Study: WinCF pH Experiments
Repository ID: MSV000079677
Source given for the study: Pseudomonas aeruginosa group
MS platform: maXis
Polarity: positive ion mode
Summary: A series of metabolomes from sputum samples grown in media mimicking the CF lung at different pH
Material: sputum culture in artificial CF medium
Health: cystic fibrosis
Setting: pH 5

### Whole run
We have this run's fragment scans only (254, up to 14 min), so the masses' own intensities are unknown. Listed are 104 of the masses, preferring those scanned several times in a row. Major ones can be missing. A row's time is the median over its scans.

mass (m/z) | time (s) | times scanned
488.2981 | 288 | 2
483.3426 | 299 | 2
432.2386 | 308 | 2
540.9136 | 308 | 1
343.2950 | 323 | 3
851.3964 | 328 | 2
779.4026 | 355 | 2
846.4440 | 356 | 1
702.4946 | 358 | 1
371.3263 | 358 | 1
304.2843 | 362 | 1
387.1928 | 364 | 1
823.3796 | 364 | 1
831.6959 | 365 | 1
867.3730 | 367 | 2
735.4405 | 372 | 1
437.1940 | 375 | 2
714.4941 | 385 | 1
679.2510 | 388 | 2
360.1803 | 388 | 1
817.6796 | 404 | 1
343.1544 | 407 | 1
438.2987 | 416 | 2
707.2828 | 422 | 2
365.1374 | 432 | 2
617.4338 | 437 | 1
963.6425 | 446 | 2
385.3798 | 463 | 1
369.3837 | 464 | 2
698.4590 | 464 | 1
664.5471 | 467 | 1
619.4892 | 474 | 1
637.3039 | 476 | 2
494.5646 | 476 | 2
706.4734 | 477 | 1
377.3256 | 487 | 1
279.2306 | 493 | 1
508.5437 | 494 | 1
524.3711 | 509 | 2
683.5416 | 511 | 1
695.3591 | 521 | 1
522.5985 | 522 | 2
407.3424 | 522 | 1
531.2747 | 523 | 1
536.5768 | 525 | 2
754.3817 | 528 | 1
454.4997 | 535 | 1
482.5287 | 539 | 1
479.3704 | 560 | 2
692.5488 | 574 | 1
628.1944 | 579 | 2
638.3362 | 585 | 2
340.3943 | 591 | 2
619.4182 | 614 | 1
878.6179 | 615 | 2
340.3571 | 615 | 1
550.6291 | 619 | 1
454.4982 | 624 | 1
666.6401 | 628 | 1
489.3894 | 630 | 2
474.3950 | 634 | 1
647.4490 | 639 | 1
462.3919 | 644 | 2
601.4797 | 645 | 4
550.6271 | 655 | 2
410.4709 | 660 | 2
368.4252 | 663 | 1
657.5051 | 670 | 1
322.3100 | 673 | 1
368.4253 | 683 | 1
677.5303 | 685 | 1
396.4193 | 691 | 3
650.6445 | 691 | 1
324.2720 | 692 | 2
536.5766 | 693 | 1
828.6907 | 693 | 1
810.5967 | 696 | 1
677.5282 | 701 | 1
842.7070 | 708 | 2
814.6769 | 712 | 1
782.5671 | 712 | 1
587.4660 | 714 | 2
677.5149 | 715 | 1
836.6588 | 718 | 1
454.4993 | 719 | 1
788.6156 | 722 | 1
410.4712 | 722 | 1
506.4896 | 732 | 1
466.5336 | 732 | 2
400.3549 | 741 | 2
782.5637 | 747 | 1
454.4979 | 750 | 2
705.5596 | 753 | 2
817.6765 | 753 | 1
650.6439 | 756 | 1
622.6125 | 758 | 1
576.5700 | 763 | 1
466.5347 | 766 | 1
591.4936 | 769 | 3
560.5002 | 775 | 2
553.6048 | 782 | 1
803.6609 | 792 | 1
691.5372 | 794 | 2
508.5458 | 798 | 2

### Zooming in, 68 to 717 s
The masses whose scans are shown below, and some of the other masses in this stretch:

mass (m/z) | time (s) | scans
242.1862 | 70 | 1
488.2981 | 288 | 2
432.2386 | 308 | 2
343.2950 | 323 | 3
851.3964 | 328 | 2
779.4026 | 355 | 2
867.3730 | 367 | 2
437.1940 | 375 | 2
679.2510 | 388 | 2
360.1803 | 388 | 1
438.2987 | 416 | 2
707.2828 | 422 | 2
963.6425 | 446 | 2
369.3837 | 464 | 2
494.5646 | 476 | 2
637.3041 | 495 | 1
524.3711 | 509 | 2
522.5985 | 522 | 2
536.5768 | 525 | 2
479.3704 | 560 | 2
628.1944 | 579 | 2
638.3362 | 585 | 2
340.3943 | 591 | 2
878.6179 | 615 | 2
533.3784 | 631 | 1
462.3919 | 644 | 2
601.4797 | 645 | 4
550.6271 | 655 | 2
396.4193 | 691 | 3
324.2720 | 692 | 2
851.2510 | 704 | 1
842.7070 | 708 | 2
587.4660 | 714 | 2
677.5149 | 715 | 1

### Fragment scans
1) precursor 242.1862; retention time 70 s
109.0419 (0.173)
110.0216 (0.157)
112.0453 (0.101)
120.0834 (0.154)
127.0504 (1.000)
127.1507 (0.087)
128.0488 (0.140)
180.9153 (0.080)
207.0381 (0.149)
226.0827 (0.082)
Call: Best ion formula, uncertain: C12H24N3O2+. (p = 0.66).
Peaks: m/z 127.0504 C5H7N2O2+; m/z 128.0488 C9H6N+

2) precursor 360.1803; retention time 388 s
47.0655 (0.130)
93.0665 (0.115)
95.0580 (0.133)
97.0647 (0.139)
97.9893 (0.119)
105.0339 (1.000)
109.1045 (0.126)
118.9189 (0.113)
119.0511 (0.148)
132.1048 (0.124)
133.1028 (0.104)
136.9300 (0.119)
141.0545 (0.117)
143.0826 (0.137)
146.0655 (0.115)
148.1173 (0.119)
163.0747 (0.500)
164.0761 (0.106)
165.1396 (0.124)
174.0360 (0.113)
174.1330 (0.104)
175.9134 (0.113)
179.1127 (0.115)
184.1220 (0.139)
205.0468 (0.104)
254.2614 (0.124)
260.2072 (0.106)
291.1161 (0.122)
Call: C20H26NO5+; most likely C20H25NO5 as [M+H]+. No structure assigned. Much of the strong signal is not assigned to this ion.

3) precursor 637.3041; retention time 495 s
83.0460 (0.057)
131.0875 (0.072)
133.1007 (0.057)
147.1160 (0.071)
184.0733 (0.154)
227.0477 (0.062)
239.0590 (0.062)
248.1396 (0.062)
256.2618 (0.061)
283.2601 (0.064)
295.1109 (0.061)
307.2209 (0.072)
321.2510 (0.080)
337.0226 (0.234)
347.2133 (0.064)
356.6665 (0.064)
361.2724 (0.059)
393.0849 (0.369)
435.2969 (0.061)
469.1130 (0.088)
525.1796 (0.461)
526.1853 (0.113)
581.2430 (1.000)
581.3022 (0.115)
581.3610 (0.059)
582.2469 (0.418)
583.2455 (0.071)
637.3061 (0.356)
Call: Best ion formula, uncertain: C23H46N6NaO13+.

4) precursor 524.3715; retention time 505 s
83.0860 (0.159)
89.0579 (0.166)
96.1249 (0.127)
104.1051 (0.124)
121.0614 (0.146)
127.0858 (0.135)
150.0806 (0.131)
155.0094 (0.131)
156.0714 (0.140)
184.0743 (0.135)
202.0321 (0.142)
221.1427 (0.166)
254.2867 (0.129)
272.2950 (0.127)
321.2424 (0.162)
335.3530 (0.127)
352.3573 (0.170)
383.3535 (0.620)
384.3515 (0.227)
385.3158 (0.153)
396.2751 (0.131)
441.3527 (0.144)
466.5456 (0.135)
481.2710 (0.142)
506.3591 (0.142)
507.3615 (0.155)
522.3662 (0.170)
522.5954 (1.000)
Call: Best ion formula, uncertain: C26H55NO7P+.

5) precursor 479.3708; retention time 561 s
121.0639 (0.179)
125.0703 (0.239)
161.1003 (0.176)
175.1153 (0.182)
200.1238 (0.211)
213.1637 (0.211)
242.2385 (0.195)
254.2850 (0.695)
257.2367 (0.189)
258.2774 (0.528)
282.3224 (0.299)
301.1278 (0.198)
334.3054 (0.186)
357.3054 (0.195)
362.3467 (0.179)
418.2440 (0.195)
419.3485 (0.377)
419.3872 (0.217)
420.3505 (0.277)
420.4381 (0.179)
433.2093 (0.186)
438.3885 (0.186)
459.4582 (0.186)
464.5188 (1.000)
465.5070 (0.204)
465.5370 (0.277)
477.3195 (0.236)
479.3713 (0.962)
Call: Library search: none. No confident formula. Losses from the precursor: C2H4O2 to 419.3485.

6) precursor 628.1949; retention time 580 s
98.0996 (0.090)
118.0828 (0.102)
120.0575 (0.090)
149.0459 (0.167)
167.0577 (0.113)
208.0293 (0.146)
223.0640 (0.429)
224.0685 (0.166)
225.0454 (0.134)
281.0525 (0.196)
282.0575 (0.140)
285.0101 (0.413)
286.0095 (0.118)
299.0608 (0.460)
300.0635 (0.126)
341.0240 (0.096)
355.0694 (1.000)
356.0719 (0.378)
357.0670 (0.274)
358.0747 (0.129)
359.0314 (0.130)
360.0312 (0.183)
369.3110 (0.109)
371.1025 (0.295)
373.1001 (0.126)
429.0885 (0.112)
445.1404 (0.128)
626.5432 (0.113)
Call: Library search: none. No confident formula.

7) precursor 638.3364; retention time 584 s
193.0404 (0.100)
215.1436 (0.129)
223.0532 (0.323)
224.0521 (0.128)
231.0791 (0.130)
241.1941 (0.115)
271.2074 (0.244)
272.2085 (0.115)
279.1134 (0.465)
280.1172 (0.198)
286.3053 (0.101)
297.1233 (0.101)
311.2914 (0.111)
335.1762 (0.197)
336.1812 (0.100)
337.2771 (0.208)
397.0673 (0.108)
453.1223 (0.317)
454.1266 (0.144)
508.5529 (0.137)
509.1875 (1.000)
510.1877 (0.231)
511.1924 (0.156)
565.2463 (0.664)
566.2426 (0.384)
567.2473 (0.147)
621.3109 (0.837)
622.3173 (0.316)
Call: Best ion formula, uncertain: C33H54NO7P2+. (p = 0.58).
Peaks: m/z 215.1436 C15H19O+; m/z 241.1941 C18H25+; m/z 297.1233 C15H22O4P+; m/z 453.1223 C21H27O7P2+; m/z 509.1875 C25H35O7P2+; m/z 565.2463 C29H43O7P2+ loss of C4H11N; m/z 566.2426 C28H42NO7P2+ loss of C5H12; m/z 621.3109 C33H51O7P2+ loss of NH3; m/z 622.3173 C33H52O7P2+•

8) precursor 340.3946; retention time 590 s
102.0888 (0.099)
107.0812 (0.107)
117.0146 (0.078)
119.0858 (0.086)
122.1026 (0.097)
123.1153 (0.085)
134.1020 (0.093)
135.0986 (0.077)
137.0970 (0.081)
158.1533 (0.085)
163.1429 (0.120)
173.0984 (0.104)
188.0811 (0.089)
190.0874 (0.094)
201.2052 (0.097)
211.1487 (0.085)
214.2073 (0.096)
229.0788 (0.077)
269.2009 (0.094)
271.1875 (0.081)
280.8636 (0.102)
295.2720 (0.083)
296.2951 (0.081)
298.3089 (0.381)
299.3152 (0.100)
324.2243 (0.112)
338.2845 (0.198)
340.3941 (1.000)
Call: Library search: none. No confident formula. By mass alone: 119.0858 C9H11+, 107.0812 C3H11N2O2+.

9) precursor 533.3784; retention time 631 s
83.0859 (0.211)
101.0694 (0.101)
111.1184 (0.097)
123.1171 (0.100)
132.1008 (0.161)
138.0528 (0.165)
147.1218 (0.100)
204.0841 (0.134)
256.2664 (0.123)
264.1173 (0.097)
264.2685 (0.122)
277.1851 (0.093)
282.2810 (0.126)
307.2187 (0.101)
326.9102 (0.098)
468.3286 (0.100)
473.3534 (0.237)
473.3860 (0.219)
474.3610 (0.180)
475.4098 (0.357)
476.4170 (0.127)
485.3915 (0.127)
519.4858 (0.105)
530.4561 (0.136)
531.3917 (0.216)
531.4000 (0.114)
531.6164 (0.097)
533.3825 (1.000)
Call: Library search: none. No confident formula. By mass alone: 123.1171 C9H15+, 83.0859 C6H11+.

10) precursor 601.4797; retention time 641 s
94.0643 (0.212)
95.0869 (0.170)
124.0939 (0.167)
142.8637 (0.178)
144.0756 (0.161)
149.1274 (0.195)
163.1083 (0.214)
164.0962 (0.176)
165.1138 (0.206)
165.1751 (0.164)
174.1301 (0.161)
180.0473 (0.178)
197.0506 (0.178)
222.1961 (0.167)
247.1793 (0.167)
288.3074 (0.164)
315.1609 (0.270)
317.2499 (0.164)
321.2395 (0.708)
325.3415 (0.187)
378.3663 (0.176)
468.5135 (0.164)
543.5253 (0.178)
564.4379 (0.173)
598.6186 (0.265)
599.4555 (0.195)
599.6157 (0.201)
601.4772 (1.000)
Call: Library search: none. No confident formula. By mass alone: 149.1274 C6H17N2O2+, 144.0756 C5H10N3O2+, 94.0643 C6H8N+.

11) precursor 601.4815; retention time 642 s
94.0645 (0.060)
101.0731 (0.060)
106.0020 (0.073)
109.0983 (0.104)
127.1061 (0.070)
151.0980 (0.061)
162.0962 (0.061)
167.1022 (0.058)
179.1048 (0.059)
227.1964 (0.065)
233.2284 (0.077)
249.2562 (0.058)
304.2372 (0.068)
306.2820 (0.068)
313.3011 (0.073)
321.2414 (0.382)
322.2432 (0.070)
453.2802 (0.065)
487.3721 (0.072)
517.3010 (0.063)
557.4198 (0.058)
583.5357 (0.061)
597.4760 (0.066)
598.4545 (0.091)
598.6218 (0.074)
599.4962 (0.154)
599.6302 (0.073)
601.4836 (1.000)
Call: Best ion formula, uncertain: C36H66NaO5+. This ion alone may not settle the call.

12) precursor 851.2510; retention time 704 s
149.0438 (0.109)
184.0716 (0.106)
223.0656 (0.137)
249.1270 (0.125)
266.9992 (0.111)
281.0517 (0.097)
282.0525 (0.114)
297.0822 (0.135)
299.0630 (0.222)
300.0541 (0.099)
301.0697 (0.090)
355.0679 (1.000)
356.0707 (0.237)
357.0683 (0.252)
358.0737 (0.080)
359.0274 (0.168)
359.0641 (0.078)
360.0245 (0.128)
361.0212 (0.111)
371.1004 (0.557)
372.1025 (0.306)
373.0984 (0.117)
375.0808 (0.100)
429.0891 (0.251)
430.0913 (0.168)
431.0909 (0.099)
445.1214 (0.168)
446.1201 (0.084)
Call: Reads as siloxane background ion. (p = 0.95)

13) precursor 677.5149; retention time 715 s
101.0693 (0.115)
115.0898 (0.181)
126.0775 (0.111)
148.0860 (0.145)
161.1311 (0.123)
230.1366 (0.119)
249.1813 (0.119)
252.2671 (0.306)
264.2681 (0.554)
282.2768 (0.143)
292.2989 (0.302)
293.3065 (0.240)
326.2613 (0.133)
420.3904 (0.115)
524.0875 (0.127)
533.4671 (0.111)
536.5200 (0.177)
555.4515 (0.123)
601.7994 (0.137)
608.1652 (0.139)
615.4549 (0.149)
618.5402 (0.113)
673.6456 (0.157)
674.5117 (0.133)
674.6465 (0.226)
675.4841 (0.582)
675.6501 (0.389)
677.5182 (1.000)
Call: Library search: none. No confident formula. By mass alone: 148.0860 C8H10N3+.

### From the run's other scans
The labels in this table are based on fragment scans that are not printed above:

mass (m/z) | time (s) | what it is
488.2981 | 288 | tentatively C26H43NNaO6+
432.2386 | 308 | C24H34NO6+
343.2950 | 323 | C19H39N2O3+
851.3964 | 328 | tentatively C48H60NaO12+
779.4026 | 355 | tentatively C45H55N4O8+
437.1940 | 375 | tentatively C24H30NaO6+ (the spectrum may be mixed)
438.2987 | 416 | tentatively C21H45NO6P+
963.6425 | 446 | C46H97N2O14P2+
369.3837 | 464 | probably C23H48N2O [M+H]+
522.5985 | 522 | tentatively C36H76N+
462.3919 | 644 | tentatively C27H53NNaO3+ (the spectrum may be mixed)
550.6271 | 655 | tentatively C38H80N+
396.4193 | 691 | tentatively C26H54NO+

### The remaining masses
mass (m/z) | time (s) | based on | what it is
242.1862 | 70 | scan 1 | tentatively C12H24N3O2+
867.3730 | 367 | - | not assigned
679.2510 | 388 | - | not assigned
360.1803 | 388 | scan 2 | probably C20H25NO5 [M+H]+ (the spectrum may be mixed)
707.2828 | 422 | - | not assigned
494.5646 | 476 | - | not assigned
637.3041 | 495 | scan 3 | tentatively C23H46N6NaO13+
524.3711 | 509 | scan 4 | tentatively C26H55NO7P+
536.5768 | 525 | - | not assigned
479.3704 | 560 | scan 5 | not assigned
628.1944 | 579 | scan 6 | not assigned
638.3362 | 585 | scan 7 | tentatively C33H54NO7P2+
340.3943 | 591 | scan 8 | not assigned
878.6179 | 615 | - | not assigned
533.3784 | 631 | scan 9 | not assigned
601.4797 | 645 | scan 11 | tentatively C36H66NaO5+
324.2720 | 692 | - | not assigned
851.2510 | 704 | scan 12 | probably a siloxane background ion
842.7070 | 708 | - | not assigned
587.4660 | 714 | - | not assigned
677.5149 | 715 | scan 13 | not assigned